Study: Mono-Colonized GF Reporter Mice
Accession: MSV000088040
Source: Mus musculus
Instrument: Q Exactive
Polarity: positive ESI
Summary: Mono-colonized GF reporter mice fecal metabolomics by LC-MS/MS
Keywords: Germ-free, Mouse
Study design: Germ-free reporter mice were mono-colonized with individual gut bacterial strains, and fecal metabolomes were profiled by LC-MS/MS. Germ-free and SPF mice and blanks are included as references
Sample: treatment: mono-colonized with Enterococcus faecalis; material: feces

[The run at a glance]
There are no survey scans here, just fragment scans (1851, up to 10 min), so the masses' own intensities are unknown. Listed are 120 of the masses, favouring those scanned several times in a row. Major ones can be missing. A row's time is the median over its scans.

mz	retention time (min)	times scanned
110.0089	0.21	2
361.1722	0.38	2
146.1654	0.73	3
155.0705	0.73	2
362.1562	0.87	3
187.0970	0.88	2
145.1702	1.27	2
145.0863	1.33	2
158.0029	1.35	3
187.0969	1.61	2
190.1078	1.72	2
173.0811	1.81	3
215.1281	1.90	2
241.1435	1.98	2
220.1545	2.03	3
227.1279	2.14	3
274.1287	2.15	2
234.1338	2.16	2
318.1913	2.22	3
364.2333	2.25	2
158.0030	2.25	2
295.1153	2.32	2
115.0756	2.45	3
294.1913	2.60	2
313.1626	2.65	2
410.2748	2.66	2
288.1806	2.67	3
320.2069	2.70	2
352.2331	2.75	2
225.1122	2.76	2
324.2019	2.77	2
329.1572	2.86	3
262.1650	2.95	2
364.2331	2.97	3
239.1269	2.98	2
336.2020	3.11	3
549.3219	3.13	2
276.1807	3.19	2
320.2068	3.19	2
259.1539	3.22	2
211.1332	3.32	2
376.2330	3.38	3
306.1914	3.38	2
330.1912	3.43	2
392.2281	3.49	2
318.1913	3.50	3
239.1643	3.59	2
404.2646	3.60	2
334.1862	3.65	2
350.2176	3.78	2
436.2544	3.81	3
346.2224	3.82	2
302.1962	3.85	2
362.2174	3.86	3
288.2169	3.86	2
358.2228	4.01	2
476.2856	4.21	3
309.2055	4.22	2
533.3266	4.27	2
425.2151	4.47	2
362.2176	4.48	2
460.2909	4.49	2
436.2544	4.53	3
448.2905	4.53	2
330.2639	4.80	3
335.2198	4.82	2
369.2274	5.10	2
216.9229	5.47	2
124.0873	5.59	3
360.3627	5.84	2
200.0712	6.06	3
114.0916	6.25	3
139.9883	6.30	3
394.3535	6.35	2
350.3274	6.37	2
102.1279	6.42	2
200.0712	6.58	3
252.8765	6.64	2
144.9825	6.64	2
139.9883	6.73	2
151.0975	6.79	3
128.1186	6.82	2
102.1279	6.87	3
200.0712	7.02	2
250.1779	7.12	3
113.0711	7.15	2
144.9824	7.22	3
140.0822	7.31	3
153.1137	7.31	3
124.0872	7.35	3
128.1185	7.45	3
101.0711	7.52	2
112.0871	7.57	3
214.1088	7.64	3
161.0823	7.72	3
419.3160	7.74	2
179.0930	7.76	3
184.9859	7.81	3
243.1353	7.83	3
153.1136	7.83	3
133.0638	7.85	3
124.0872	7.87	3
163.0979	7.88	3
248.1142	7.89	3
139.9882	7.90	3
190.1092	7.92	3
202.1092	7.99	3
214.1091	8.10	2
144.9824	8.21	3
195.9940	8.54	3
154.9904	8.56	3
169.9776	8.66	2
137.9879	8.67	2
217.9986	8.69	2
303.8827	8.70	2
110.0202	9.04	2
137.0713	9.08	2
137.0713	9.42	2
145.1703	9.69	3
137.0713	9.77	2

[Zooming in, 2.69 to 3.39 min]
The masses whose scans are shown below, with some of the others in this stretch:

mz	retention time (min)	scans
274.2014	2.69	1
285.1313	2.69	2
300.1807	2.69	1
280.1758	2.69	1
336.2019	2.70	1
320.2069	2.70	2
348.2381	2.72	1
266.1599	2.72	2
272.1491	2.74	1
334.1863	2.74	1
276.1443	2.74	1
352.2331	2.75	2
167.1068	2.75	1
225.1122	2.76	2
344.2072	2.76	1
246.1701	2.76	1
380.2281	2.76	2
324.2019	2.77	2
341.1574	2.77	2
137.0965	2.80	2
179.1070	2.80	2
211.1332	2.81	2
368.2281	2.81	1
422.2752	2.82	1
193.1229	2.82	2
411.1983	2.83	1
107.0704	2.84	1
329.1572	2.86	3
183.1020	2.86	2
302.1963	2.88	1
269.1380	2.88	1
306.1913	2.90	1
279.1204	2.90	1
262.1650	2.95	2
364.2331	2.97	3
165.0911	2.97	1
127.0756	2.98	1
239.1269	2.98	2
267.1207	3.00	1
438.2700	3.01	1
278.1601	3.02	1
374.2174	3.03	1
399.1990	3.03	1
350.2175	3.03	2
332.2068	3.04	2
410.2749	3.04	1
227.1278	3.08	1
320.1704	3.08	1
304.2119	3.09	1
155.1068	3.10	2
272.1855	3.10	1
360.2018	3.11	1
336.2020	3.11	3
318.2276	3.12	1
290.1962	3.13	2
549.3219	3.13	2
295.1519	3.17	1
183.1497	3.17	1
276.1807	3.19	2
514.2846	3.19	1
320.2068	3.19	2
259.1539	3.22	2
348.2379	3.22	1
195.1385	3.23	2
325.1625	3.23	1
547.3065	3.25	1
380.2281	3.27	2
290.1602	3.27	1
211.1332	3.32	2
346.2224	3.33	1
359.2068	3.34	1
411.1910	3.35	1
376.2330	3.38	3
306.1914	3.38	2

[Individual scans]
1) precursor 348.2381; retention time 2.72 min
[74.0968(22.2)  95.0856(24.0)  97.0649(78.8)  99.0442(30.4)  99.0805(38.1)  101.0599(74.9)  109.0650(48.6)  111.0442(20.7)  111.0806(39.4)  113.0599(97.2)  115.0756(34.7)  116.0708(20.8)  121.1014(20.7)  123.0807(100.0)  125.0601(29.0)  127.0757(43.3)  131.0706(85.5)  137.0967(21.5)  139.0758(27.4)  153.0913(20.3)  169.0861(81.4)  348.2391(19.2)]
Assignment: Ion formula probably C17H34NO6+. (p = 0.80).
Peak assignments: 348.2391 precursor; 169.0861 C9H13O3+; 153.0913 C9H13O2+; 139.0758 C8H11O2+; 137.0967 C9H13O+; 131.0706 C6H11O3+; 127.0757 C7H11O2+; 125.0601 C7H9O2+; 115.0756 C6H11O2+; 113.0599 C6H9O2+; 111.0806 C7H11O+; 111.0442 C6H7O2+; 109.0650 C7H9O+; 101.0599 C5H9O2+; 99.0805 C6H11O+; 99.0442 C5H7O2+; 97.0649 C6H9O+; 95.0856 C7H11+

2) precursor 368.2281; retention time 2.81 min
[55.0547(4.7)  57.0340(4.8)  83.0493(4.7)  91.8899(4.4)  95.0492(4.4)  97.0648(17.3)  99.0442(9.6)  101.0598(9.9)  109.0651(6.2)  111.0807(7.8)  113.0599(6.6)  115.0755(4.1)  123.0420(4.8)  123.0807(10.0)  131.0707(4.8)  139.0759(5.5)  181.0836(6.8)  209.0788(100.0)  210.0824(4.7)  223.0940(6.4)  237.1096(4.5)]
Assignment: Likely formula C16H30O8 ([M+NH4]+, ion C16H34NO8+). Some main peaks are unassigned, so the spectrum may be mixed.

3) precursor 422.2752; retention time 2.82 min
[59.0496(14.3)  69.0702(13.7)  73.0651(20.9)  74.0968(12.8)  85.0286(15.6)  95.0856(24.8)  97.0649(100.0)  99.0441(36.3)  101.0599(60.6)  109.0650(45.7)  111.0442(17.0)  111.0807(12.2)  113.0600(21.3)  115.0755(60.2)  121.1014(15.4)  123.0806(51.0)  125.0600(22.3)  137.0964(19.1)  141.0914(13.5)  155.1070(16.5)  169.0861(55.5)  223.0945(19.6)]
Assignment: Likely formula C20H36O8 ([M+NH4]+, ion C20H40NO8+). (p = 0.76).
Peak assignments: 169.0861 C9H13O3+; 155.1070 C9H15O2+; 141.0914 C8H13O2+; 137.0964 C9H13O+; 125.0600 C7H9O2+; 115.0755 C6H11O2+; 113.0600 C6H9O2+; 111.0807 C7H11O+; 111.0442 C6H7O2+; 109.0650 C7H9O+; 101.0599 C5H9O2+; 99.0441 C5H7O2+; 97.0649 C6H9O+; 95.0856 C7H11+; 85.0286 C4H5O2+; 73.0651 C4H9O+; 69.0702 C5H9+; 59.0496 C3H7O+

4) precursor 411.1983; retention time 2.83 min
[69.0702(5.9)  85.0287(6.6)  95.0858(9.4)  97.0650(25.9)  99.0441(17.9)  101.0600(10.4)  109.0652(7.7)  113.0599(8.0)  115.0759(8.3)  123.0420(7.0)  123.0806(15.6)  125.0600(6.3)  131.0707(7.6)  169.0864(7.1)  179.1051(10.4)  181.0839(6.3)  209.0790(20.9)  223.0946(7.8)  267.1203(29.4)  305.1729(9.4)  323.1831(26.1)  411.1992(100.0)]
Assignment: Small ions: 131.0707 C6H11O3+, 125.0600 C7H9O2+, 115.0759 C6H11O2+, 113.0599 C6H9O2+, 109.0652 C7H9O+, 101.0600 C5H9O2+, 97.0650 C6H9O+, 95.0858 C7H11+, 85.0287 C4H5O2+, 69.0702 C5H9+.

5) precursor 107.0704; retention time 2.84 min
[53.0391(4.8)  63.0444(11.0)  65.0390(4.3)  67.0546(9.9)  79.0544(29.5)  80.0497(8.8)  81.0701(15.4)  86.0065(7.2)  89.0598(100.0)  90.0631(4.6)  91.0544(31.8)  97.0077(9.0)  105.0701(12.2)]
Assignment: Likely formula C4H10O3 ([M+H]+, ion C4H11O3+). This scan alone may not settle the call. (p = 0.90).
Peak assignments: 89.0598 C4H9O2+ loss of H2O; 63.0444 C2H7O2+ loss of C2H4O; 53.0391 C4H5+ loss of 3 H2O
Ranked candidates for C4H10O3 [M+H]+: Diethylene glycol, OCCOCCO, p=36%; something else, p=64%

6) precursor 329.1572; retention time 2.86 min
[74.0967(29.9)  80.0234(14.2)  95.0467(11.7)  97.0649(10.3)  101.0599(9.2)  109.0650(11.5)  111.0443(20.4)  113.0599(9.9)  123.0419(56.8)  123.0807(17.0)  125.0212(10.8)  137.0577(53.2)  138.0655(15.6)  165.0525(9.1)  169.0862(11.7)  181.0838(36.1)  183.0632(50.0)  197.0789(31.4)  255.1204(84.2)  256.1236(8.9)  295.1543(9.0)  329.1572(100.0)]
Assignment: Likely formula C14H26O7 ([M+Na]+, ion C14H26NaO7+). (p = 0.80).
Peak assignments: 329.1572 precursor; 255.1204 C11H20NaO5+ loss of C3H6O2; 197.0789 C8H14NaO4+ loss of C6H12O3; 183.0632 C7H12NaO4+ loss of C7H14O3; 181.0838 C8H14NaO3+ loss of C6H12O4; 169.0862 C9H13O3+; 165.0525 C7H10NaO3+ loss of C7H16O4; 137.0577 C6H10NaO2+ loss of C8H16O5; 125.0212 C4H6NaO3+; 123.0419 C5H8NaO2+; 113.0599 C6H9O2+; 111.0443 C6H7O2+; 109.0650 C7H9O+; 101.0599 C5H9O2+; 97.0649 C6H9O+; 95.0467 C4H8NaO+

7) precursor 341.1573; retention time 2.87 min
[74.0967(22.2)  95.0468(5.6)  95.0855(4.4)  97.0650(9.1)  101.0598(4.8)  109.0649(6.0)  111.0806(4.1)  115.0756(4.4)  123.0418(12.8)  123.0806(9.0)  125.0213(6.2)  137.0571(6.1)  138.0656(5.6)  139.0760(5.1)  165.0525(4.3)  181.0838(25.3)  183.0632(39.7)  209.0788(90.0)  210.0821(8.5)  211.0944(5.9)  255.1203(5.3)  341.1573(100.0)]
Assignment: Likely formula C15H26O7 ([M+Na]+, ion C15H26NaO7+). (p = 0.80).
Peak assignments: 341.1573 precursor; 255.1203 C11H20NaO5+ loss of C4H6O2; 211.0944 C9H16NaO4+ loss of C6H10O3; 209.0788 C9H14NaO4+ loss of C6H12O3; 183.0632 C7H12NaO4+ loss of C8H14O3; 181.0838 C8H14NaO3+ loss of C7H12O4; 165.0525 C7H10NaO3+ loss of C8H16O4; 139.0760 C8H11O2+; 137.0571 C6H10NaO2+; 125.0213 C4H6NaO3+; 123.0418 C5H8NaO2+; 115.0756 C6H11O2+; 111.0806 C7H11O+; 109.0649 C7H9O+; 101.0598 C5H9O2+; 97.0650 C6H9O+; 95.0855 C7H11+; 95.0468 C4H8NaO+

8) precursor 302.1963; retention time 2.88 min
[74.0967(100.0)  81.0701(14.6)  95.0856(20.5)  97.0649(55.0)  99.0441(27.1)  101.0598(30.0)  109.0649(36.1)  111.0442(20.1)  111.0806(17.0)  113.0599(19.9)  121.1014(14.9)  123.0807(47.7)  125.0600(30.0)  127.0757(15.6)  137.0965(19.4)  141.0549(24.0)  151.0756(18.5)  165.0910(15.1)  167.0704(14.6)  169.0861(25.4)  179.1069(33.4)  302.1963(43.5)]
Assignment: The ion is C15H28NO5+. This scan alone may not settle the call. (p = 0.92).
Peak assignments: 302.1963 precursor; 169.0861 C9H13O3+ loss of C6H15NO2; 165.0910 C10H13O2+; 151.0756 C9H11O2+; 141.0549 C7H9O3+ loss of C8H19NO2; 137.0965 C9H13O+ loss of C6H15NO4; 127.0757 C7H11O2+ loss of C8H17NO3; 125.0600 C7H9O2+ loss of C8H19NO3; 113.0599 C6H9O2+ loss of C9H19NO3; 111.0806 C7H11O+ loss of C8H17NO4; 111.0442 C6H7O2+ loss of C9H21NO3; 109.0649 C7H9O+ loss of C8H19NO4; 101.0598 C5H9O2+; 99.0441 C5H7O2+; 97.0649 C6H9O+; 95.0856 C7H11+; 81.0701 C6H9+

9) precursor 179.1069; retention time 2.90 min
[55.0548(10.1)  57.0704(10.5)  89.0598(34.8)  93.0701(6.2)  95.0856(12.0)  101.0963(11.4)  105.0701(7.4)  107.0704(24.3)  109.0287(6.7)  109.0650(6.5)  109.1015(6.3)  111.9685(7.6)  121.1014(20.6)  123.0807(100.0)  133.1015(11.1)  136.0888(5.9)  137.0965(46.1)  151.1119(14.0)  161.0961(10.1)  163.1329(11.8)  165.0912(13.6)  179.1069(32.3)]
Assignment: Likely formula C11H14O2 ([M+H]+, ion C11H15O2+). (p = 0.74).
Peak assignments: 179.1069 precursor; 165.0912 C10H13O2+ loss of CH2; 161.0961 C11H13O+ loss of H2O; 151.1119 C10H15O+ loss of CO; 137.0965 C9H13O+ loss of C2H2O; 133.1015 C10H13+ loss of CH2O2; 109.1015 C8H13+ loss of C3H2O2; 109.0650 C7H9O+ loss of C4H6O; 109.0287 C6H5O2+ loss of C5H10; 105.0701 C8H9+ loss of C3H6O2; 95.0856 C7H11+ loss of C4H4O2; 93.0701 C7H9+ loss of C4H6O2; 57.0704 C4H9+ loss of C7H6O2; 55.0548 C4H7+ loss of C7H8O2

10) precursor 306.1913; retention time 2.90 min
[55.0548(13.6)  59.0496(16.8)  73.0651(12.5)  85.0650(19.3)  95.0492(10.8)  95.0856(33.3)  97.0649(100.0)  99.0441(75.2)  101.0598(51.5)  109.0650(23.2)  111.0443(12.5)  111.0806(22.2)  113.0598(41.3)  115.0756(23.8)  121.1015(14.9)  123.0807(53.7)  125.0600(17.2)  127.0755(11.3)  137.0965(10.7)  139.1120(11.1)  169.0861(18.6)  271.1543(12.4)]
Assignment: Likely formula C14H24O6 ([M+NH4]+, ion C14H28NO6+). (p = 0.82).
Peak assignments: 271.1543 C14H23O5+ loss of H2O + NH3; 139.1120 C9H15O+ loss of C5H13NO5; 137.0965 C9H13O+; 127.0755 C7H11O2+ loss of C7H17NO4; 125.0600 C7H9O2+; 115.0756 C6H11O2+ loss of C8H17NO4; 113.0598 C6H9O2+ loss of C8H19NO4; 111.0806 C7H11O+ loss of C7H17NO5; 111.0443 C6H7O2+; 109.0650 C7H9O+; 101.0598 C5H9O2+; 99.0441 C5H7O2+; 97.0649 C6H9O+; 95.0856 C7H11+; 95.0492 C6H7O+; 85.0650 C5H9O+; 73.0651 C4H9O+; 59.0496 C3H7O+; 55.0548 C4H7+

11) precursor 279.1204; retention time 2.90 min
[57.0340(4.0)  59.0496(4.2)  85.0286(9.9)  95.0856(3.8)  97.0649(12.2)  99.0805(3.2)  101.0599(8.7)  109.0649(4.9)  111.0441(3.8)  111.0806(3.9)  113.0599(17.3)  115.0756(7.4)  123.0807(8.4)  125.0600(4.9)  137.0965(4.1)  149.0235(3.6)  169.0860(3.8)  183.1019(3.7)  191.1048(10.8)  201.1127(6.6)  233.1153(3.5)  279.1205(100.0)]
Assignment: Ion formula probably C13H20NaO5+. (p = 0.58).
Peak assignments: 279.1205 precursor; 233.1153 C12H18NaO3+ loss of CH2O2; 201.1127 C10H17O4+ loss of C3H3NaO; 191.1048 C10H16NaO2+ loss of C3H4O3; 183.1019 C10H15O3+ loss of C3H5NaO2; 169.0860 C9H13O3+ loss of C4H7NaO2; 149.0235 C8H5O3+; 137.0965 C9H13O+ loss of C4H7NaO4; 125.0600 C7H9O2+ loss of C6H11NaO3; 115.0756 C6H11O2+ loss of C7H9NaO3; 113.0599 C6H9O2+ loss of C7H11NaO3; 111.0806 C7H11O+ loss of C6H9NaO4; 111.0441 C6H7O2+ loss of C7H13NaO3; 109.0649 C7H9O+ loss of C6H11NaO4; 101.0599 C5H9O2+ loss of C8H11NaO3; 99.0805 C6H11O+ loss of C7H9NaO4; 97.0649 C6H9O+ loss of C7H11NaO4; 95.0856 C7H11+ loss of C6H9NaO5; 85.0286 C4H5O2+ loss of C9H15NaO3; 59.0496 C3H7O+; 57.0340 C3H5O+

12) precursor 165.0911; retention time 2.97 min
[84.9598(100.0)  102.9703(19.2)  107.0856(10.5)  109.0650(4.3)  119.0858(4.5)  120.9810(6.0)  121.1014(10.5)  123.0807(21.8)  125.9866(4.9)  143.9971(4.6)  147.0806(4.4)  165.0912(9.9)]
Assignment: The ion is C10H13O2+. Some main peaks are unassigned, so the spectrum may be mixed.

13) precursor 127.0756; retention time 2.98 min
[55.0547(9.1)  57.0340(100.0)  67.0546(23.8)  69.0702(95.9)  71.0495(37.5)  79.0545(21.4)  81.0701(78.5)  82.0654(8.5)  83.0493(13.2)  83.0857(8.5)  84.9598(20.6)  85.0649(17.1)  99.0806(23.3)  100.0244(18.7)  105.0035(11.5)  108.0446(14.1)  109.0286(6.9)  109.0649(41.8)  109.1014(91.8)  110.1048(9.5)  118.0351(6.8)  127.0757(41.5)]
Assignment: Likely formula C7H10O2 ([M+H]+, ion C7H11O2+). (p = 0.88).
Peak assignments: 127.0757 precursor; 109.0649 C7H9O+ loss of H2O; 99.0806 C6H11O+ loss of CO; 85.0649 C5H9O+ loss of C2H2O; 83.0857 C6H11+ loss of CO2; 83.0493 C5H7O+ loss of C2H4O; 81.0701 C6H9+ loss of CH2O2; 79.0545 C6H7+ loss of CH4O2; 71.0495 C4H7O+ loss of C3H4O; 69.0702 C5H9+ loss of C2H2O2; 67.0546 C5H7+ loss of C2H4O2; 57.0340 C3H5O+ loss of C4H6O; 55.0547 C4H7+ loss of C3H4O2

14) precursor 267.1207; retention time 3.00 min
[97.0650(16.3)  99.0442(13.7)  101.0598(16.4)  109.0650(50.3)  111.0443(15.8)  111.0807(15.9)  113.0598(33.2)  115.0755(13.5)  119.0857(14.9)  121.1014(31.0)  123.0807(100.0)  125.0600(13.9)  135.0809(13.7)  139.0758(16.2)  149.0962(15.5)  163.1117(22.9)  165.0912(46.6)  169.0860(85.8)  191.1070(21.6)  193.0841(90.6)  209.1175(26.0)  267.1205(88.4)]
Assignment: Likely formula C12H20O5 ([M+Na]+, ion C12H20NaO5+). (p = 0.81).
Peak assignments: 267.1205 precursor; 209.1175 C12H17O3+; 193.0841 C9H14NaO3+ loss of C3H6O2; 191.1070 C12H15O2+; 169.0860 C9H13O3+ loss of C3H7NaO2; 165.0912 C10H13O2+; 163.1117 C11H15O+; 149.0962 C10H13O+; 139.0758 C8H11O2+ loss of C4H9NaO3; 135.0809 C9H11O+; 125.0600 C7H9O2+ loss of C5H11NaO3; 119.0857 C9H11+; 115.0755 C6H11O2+ loss of C6H9NaO3; 113.0598 C6H9O2+ loss of C6H11NaO3; 111.0807 C7H11O+ loss of C5H9NaO4; 111.0443 C6H7O2+ loss of C6H13NaO3; 109.0650 C7H9O+ loss of C5H11NaO4; 101.0598 C5H9O2+ loss of C7H11NaO3; 99.0442 C5H7O2+ loss of C7H13NaO3; 97.0650 C6H9O+ loss of C6H11NaO4

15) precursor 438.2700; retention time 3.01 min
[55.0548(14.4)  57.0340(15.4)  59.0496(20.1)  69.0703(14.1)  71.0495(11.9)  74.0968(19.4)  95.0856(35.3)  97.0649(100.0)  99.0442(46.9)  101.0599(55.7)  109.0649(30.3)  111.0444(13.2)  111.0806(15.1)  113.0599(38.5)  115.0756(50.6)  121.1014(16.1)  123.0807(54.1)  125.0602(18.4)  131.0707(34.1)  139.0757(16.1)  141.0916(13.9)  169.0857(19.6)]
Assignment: Likely formula C20H36O9 ([M+NH4]+, ion C20H40NO9+). (p = 0.80).
Peak assignments: 169.0857 C9H13O3+; 141.0916 C8H13O2+; 139.0757 C8H11O2+; 131.0707 C6H11O3+; 125.0602 C7H9O2+; 115.0756 C6H11O2+; 113.0599 C6H9O2+; 111.0806 C7H11O+; 111.0444 C6H7O2+; 109.0649 C7H9O+; 101.0599 C5H9O2+; 99.0442 C5H7O2+; 97.0649 C6H9O+; 95.0856 C7H11+; 71.0495 C4H7O+; 69.0703 C5H9+; 59.0496 C3H7O+; 57.0340 C3H5O+; 55.0548 C4H7+

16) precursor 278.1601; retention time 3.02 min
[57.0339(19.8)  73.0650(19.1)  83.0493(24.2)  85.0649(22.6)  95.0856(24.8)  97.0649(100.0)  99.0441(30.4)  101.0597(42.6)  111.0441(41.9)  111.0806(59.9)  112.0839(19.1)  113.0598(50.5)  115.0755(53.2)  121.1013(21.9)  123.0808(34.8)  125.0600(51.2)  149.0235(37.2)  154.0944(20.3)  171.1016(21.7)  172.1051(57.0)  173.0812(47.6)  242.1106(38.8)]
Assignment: Likely formula C12H20O6 ([M+NH4]+, ion C12H24NO6+). (p = 0.84).
Peak assignments: 173.0812 C8H13O4+ loss of C4H11NO2; 171.1016 C9H15O3+ loss of C3H9NO3; 149.0235 C8H5O3+; 125.0600 C7H9O2+; 115.0755 C6H11O2+ loss of C6H13NO4; 113.0598 C6H9O2+ loss of C6H15NO4; 111.0806 C7H11O+ loss of C5H13NO5; 111.0441 C6H7O2+; 101.0597 C5H9O2+ loss of C7H15NO4; 99.0441 C5H7O2+ loss of C7H17NO4; 97.0649 C6H9O+ loss of C6H15NO5; 95.0856 C7H11+ loss of C5H13NO6; 85.0649 C5H9O+ loss of C7H15NO5; 83.0493 C5H7O+ loss of C7H17NO5; 73.0650 C4H9O+; 57.0339 C3H5O+

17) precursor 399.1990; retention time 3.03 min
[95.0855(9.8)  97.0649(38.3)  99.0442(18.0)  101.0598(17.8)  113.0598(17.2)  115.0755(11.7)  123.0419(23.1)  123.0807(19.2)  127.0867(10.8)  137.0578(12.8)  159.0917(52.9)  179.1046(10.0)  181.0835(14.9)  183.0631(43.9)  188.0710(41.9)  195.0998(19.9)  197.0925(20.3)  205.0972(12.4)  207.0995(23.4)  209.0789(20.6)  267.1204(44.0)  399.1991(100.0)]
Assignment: Likely formula C18H32O8 ([M+Na]+, ion C18H32NaO8+). (p = 0.93).
Peak assignments: 399.1991 precursor; 267.1204 C12H20NaO5+ loss of C6H12O3; 209.0789 C9H14NaO4+ loss of C9H18O4; 207.0995 C10H16NaO3+ loss of C8H16O5; 195.0998 C9H16NaO3+; 183.0631 C7H12NaO4+; 181.0835 C8H14NaO3+; 179.1046 C9H16NaO2+; 137.0578 C6H10NaO2+; 123.0419 C5H8NaO2+; 115.0755 C6H11O2+; 113.0598 C6H9O2+; 101.0598 C5H9O2+; 99.0442 C5H7O2+; 97.0649 C6H9O+; 95.0855 C7H11+

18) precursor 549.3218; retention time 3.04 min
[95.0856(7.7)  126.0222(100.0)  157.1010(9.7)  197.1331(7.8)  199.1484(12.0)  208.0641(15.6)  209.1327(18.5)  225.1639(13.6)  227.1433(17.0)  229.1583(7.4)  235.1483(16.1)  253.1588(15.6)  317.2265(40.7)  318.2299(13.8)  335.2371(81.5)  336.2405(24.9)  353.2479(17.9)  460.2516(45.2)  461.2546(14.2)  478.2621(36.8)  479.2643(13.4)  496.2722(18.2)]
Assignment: Ion formula probably C26H49N2O8S+. This scan alone may not settle the call. (p = 0.77).
Peak assignments: 496.2722 C26H42NO6S+ loss of 2 H2O + NH3; 478.2621 C26H40NO5S+; 460.2516 C26H38NO4S+; 317.2265 C16H33N2O2S+; 229.1583 C16H21O+; 227.1433 C16H19O+; 225.1639 C17H21+; 208.0641 C7H14NO4S+; 199.1484 C15H19+; 197.1331 C15H17+; 157.1010 C12H13+; 126.0222 C2H8NO3S+; 95.0856 C7H11+

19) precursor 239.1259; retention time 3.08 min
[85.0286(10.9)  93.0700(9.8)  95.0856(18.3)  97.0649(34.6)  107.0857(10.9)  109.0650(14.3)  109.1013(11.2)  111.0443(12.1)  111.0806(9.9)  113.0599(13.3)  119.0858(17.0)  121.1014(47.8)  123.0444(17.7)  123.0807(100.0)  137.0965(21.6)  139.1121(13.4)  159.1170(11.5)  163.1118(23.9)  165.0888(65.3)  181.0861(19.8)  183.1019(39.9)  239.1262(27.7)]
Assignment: Likely formula C11H20O4 ([M+Na]+, ion C11H20NaO4+). This scan alone may not settle the call. (p = 0.81).
Peak assignments: 239.1262 precursor; 183.1019 C10H15O3+; 165.0888 C8H14NaO2+ loss of C3H6O2; 163.1118 C11H15O+; 139.1121 C9H15O+ loss of C2H5NaO3; 137.0965 C9H13O+; 123.0444 C7H7O2+; 119.0858 C9H11+; 113.0599 C6H9O2+ loss of C5H11NaO2; 111.0806 C7H11O+ loss of C4H9NaO3; 111.0443 C6H7O2+; 109.1013 C8H13+ loss of C3H7NaO4; 109.0650 C7H9O+; 107.0857 C8H11+; 97.0649 C6H9O+ loss of C5H11NaO3; 95.0856 C7H11+ loss of C4H9NaO4; 93.0700 C7H9+; 85.0286 C4H5O2+ loss of C7H15NaO2

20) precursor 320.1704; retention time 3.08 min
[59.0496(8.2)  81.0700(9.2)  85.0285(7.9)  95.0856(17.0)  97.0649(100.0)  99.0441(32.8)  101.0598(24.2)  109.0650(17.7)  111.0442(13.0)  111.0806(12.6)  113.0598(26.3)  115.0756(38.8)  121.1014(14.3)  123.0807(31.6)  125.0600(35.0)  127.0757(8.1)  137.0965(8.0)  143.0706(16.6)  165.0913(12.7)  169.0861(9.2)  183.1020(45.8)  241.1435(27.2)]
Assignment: Likely formula C14H22O7 ([M+NH4]+, ion C14H26NO7+). (p = 0.90).
Peak assignments: 241.1435 C13H21O4+ loss of CH5NO3; 183.1020 C10H15O3+ loss of C4H11NO4; 169.0861 C9H13O3+ loss of C5H13NO4; 165.0913 C10H13O2+; 143.0706 C7H11O3+ loss of C7H15NO4; 137.0965 C9H13O+ loss of C5H13NO6; 127.0757 C7H11O2+ loss of C7H15NO5; 125.0600 C7H9O2+ loss of C7H17NO5; 115.0756 C6H11O2+; 113.0598 C6H9O2+; 111.0806 C7H11O+; 111.0442 C6H7O2+; 109.0650 C7H9O+; 101.0598 C5H9O2+; 99.0441 C5H7O2+; 97.0649 C6H9O+; 95.0856 C7H11+; 85.0285 C4H5O2+; 81.0700 C6H9+; 59.0496 C3H7O+

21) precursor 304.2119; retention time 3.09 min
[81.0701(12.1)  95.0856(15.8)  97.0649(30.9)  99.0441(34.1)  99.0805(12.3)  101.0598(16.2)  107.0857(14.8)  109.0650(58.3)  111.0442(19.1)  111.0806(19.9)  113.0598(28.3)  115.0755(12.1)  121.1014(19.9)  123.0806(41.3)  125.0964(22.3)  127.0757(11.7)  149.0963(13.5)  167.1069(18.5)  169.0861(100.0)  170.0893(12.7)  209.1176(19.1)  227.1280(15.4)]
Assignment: Likely formula C15H26O5 ([M+NH4]+, ion C15H30NO5+). This scan alone may not settle the call. (p = 0.73).
Peak assignments: 227.1280 C12H19O4+; 209.1176 C12H17O3+; 167.1069 C10H15O2+; 149.0963 C10H13O+; 127.0757 C7H11O2+ loss of C8H19NO3; 125.0964 C8H13O+ loss of C7H17NO4; 115.0755 C6H11O2+ loss of C9H19NO3; 113.0598 C6H9O2+ loss of C9H21NO3; 111.0806 C7H11O+ loss of C8H19NO4; 111.0442 C6H7O2+; 109.0650 C7H9O+; 107.0857 C8H11+; 101.0598 C5H9O2+; 99.0805 C6H11O+; 99.0441 C5H7O2+; 97.0649 C6H9O+; 95.0856 C7H11+; 81.0701 C6H9+

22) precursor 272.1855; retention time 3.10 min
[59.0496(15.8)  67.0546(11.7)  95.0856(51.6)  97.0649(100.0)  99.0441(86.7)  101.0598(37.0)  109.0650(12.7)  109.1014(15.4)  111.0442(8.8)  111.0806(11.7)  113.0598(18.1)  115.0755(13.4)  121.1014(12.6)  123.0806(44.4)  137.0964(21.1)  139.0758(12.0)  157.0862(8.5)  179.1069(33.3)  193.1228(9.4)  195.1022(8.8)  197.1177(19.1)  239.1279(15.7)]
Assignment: Likely formula C14H22O4 ([M+NH4]+, ion C14H26NO4+). (p = 0.81).
Peak assignments: 197.1177 C11H17O3+ loss of C3H9NO; 195.1022 C11H15O3+; 193.1228 C12H17O2+; 179.1069 C11H15O2+; 157.0862 C8H13O3+ loss of C6H13NO; 139.0758 C8H11O2+ loss of C6H15NO2; 137.0964 C9H13O+ loss of C5H13NO3; 115.0755 C6H11O2+ loss of C8H15NO2; 113.0598 C6H9O2+ loss of C8H17NO2; 111.0806 C7H11O+ loss of C7H15NO3; 111.0442 C6H7O2+ loss of C8H19NO2; 109.1014 C8H13+ loss of C6H13NO4; 109.0650 C7H9O+ loss of C7H17NO3; 101.0598 C5H9O2+ loss of C9H17NO2; 99.0441 C5H7O2+ loss of C9H19NO2; 97.0649 C6H9O+ loss of C8H17NO3; 95.0856 C7H11+ loss of C7H15NO4; 67.0546 C5H7+; 59.0496 C3H7O+

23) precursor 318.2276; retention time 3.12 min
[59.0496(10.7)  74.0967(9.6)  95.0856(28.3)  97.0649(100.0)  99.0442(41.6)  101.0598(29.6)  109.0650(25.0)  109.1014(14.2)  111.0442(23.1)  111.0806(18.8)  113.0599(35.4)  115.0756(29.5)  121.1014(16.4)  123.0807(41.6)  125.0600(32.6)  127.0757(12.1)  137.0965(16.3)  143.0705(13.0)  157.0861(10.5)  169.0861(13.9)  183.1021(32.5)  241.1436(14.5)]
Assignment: Likely formula C16H28O5 ([M+NH4]+, ion C16H32NO5+). (p = 0.86).
Peak assignments: 241.1436 C13H21O4+; 169.0861 C9H13O3+; 157.0861 C8H13O3+ loss of C8H19NO2; 143.0705 C7H11O3+ loss of C9H21NO2; 137.0965 C9H13O+; 127.0757 C7H11O2+ loss of C9H21NO3; 125.0600 C7H9O2+; 115.0756 C6H11O2+; 113.0599 C6H9O2+; 111.0806 C7H11O+; 111.0442 C6H7O2+; 109.1014 C8H13+; 109.0650 C7H9O+; 101.0598 C5H9O2+; 99.0442 C5H7O2+; 97.0649 C6H9O+; 95.0856 C7H11+; 59.0496 C3H7O+

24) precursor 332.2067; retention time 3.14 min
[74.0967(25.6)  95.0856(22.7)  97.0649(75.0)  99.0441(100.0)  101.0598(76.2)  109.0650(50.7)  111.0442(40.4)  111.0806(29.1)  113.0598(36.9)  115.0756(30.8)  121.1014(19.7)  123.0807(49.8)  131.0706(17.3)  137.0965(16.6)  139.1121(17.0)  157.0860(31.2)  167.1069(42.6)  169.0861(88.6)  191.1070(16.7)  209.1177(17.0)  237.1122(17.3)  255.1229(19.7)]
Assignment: Ion formula probably C16H30NO6+. This scan alone may not settle the call. (p = 0.88).
Peak assignments: 255.1229 C13H19O5+; 237.1122 C13H17O4+; 169.0861 C9H13O3+ loss of C7H17NO3; 167.1069 C10H15O2+ loss of C6H15NO4; 157.0860 C8H13O3+ loss of C8H17NO3; 139.1121 C9H15O+ loss of C7H15NO5; 137.0965 C9H13O+ loss of C7H17NO5; 131.0706 C6H11O3+; 115.0756 C6H11O2+; 113.0598 C6H9O2+; 111.0806 C7H11O+; 111.0442 C6H7O2+; 109.0650 C7H9O+; 101.0598 C5H9O2+; 99.0441 C5H7O2+; 97.0649 C6H9O+; 95.0856 C7H11+

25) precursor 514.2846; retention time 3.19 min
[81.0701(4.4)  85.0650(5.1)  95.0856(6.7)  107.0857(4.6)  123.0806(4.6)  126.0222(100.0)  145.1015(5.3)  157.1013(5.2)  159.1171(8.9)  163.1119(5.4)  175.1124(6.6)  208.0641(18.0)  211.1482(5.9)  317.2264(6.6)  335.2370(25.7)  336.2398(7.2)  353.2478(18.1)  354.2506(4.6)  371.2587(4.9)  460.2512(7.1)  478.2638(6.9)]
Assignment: Likely formula C26H43NO7S ([M+H]+, ion C26H44NO7S+). (p = 0.80). Class: Steroids and steroid derivatives.
Peak assignments: 478.2638 C26H40NO5S+ loss of 2 H2O; 460.2512 C26H38NO4S+ loss of 3 H2O; 371.2587 C24H35O3+; 353.2478 C24H33O2+; 335.2370 C24H31O+; 317.2264 C24H29+; 211.1482 C16H19+; 208.0641 C7H14NO4S+; 175.1124 C12H15O+; 163.1119 C11H15O+; 159.1171 C12H15+; 157.1013 C12H13+; 145.1015 C11H13+; 126.0222 C2H8NO3S+; 107.0857 C8H11+; 95.0856 C7H11+; 85.0650 C5H9O+; 81.0701 C6H9+
Ranked candidates for C26H43NO7S [M+H]+: 7-oxo-taurodeoxycholate, CC(CCC(=O)NCCS(=O)(=O)O)C1CCC2C3C(=O)CC4CC(O)CCC4(C)C3CC(O)C12C, p=11%; CC(CCC(=O)NCCS(=O)(=O)O)C1CCC2C3C(=O)C(O)C4CC(O)CCC4(C)C3CCC12C (in silico), p=6%; something else, p=83%

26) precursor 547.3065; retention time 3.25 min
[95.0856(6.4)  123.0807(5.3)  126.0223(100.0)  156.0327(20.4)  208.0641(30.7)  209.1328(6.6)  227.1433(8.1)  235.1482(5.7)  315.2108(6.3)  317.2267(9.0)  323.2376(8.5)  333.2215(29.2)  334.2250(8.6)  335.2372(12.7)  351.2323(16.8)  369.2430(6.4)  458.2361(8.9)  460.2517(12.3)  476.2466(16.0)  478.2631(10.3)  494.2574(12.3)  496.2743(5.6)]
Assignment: Ion formula probably C26H47N2O8S+. This scan alone may not settle the call. (p = 0.72).
Peak assignments: 494.2574 C26H40NO6S+ loss of 2 H2O + NH3; 476.2466 C26H38NO5S+; 458.2361 C26H36NO4S+; 315.2108 C16H31N2O2S+; 227.1433 C16H19O+; 208.0641 C7H14NO4S+; 156.0327 C3H10NO4S+; 126.0223 C2H8NO3S+; 95.0856 C7H11+

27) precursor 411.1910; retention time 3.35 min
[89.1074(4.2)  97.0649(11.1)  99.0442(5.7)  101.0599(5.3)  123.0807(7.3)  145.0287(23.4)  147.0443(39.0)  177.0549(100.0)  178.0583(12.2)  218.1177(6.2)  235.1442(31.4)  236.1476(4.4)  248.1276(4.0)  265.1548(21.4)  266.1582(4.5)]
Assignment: Tentatively COc1cc(C=CC(=O)NCCCCNC(=O)C=Cc2ccc(O)cc2)ccc1O (C23H26N2O5, [M+H]+). (p = 0.70). Class: Cinnamic acids and derivatives.
Peak assignments: 265.1548 C14H21N2O3+ loss of C9H6O2; 248.1276 C14H18NO3+ loss of C9H9NO2; 235.1442 C13H19N2O2+ loss of C10H8O3; 218.1177 C13H16NO2+ loss of C10H11NO3; 177.0549 C10H9O3+; 147.0443 C9H7O2+; 145.0287 C9H5O2+; 101.0599 C5H9O2+; 99.0442 C5H7O2+; 97.0649 C6H9O+; 89.1074 C4H13N2+
Ranked candidates for C23H26N2O5 [M+H]+: COc1cc(C=CC(=O)NCCCCNC(=O)C=Cc2ccc(O)cc2)ccc1O, p=70%; Coumaroyl feruloylputrescine, COc1cc(C=CC(=O)N(CCCCN)C(=O)C=Cc2ccc(O)cc2)ccc1O, p=4%; something else, p=26%

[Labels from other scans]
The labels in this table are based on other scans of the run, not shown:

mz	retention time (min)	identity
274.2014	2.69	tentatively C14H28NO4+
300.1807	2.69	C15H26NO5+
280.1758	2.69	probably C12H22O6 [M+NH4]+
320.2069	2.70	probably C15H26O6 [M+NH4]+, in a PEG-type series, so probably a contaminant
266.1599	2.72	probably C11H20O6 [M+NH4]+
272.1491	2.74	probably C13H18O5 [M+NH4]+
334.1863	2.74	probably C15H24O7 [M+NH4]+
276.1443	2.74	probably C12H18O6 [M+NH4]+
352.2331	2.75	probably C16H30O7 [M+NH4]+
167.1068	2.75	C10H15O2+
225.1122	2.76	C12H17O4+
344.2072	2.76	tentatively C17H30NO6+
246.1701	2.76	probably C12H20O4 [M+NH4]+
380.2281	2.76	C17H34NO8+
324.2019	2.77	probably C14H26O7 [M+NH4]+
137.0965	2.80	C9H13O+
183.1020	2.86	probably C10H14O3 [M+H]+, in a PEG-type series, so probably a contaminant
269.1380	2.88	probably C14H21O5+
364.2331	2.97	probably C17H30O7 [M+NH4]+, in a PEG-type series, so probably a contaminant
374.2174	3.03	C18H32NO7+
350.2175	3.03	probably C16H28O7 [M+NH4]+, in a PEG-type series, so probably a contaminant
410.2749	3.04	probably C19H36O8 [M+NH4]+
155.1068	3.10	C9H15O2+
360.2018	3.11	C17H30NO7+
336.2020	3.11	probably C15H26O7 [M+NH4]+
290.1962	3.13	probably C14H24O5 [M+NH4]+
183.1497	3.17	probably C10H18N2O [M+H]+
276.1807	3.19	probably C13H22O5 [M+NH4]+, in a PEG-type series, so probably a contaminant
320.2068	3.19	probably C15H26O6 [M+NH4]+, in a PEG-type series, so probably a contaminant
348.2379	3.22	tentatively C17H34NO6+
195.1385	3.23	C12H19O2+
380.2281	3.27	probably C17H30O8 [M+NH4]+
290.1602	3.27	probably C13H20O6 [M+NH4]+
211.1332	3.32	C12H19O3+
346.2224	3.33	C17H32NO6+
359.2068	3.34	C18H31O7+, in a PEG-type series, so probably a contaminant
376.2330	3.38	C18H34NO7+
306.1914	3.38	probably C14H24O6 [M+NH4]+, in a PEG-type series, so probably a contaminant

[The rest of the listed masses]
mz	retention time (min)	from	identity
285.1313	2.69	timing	probably [M+Na]+ of the molecule that gives 280.1758 (C12H22O6)
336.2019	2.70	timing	probably [M+NH4]+ of the molecule that gives 341.1574 (C15H26O7)
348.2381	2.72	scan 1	tentatively C17H34NO6+
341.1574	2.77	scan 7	probably C15H26O7 [M+Na]+
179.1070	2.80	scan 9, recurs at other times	probably C11H14O2 [M+H]+ (perhaps background, or a peak's tail)
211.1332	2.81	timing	probably [M+H-H2O]+ of the molecule that gives 246.1701 (C12H20O4)
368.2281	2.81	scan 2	probably C16H30O8 [M+NH4]+ (the spectrum may be mixed)
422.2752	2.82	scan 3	probably C20H36O8 [M+NH4]+
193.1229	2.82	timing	probably [M+H-2H2O]+ of the molecule that gives 246.1701 (C12H20O4)
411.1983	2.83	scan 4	unknown
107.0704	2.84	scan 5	probably C4H10O3 [M+H]+
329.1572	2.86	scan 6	probably C14H26O7 [M+Na]+
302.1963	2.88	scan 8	probably C15H28NO5+
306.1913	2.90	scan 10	probably C14H24O6 [M+NH4]+, in a PEG-type series, so probably a contaminant
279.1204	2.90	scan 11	tentatively C13H20NaO5+
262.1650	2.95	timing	probably [M+NH4]+ of the molecule that gives 267.1207 (C12H20O5)
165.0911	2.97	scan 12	probably C10H13O2+ (the spectrum may be mixed)
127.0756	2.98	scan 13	probably C7H10O2 [M+H]+
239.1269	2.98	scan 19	probably C11H20O4 [M+Na]+
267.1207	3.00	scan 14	probably C12H20O5 [M+Na]+
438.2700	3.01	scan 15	probably C20H36O9 [M+NH4]+, in a PEG-type series, so probably a contaminant
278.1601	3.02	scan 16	probably C12H20O6 [M+NH4]+
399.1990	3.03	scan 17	probably C18H32O8 [M+Na]+
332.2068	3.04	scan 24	tentatively C16H30NO6+
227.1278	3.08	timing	probably [M+H-H2O]+ of the molecule that gives 267.1207 (C12H20O5)
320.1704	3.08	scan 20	probably C14H22O7 [M+NH4]+
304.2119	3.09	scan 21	probably C15H26O5 [M+NH4]+
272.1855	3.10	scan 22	probably C14H22O4 [M+NH4]+
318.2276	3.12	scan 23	probably C16H28O5 [M+NH4]+
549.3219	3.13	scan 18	tentatively C26H49N2O8S+
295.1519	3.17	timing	probably [M+Na]+ of the molecule that gives 290.1962 (C14H24O5)
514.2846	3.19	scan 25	probably C26H43NO7S [M+H]+
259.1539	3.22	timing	probably [M+H]+ of the molecule that gives 276.1807 (C13H22O5), in a PEG-type series, so probably a contaminant
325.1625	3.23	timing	probably [M+Na]+ of the molecule that gives 320.2068 (C15H26O6), in a PEG-type series, so probably a contaminant
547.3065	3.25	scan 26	tentatively C26H47N2O8S+
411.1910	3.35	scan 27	tentatively COc1cc(C=CC(=O)NCCCCNC(=O)C=Cc2ccc(O)cc2)ccc1O, C23H26N2O5 [M+H]+

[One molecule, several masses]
- At 2.69 min, 2 masses probably come from one molecule, C12H22O6: 280.1758 [M+NH4]+ and 285.1313 [M+Na]+.
- At 2.76 min, 3 masses probably come from one molecule, C12H20O4: 246.1701 [M+NH4]+, 211.1332 [M+H-H2O]+ and 193.1229 [M+H-2H2O]+.
- At 2.77 min, 2 masses probably come from one molecule, C15H26O7: 341.1574 [M+Na]+ and 336.2019 [M+NH4]+.
- At 3.00 min, 3 masses probably come from one molecule, C12H20O5: 267.1207 [M+Na]+, 262.1650 [M+NH4]+ and 227.1278 [M+H-H2O]+.
- At 3.13 min, 2 masses probably come from one molecule, C14H24O5: 290.1962 [M+NH4]+ and 295.1519 [M+Na]+.
- At 3.19 min, 2 masses probably come from one molecule, C13H22O5, in a PEG-type series, so probably a contaminant: 276.1807 [M+NH4]+ and 259.1539 [M+H]+.
- At 3.19 min, 2 masses probably come from one molecule, C15H26O6, in a PEG-type series, so probably a contaminant: 320.2068 [M+NH4]+ and 325.1625 [M+Na]+.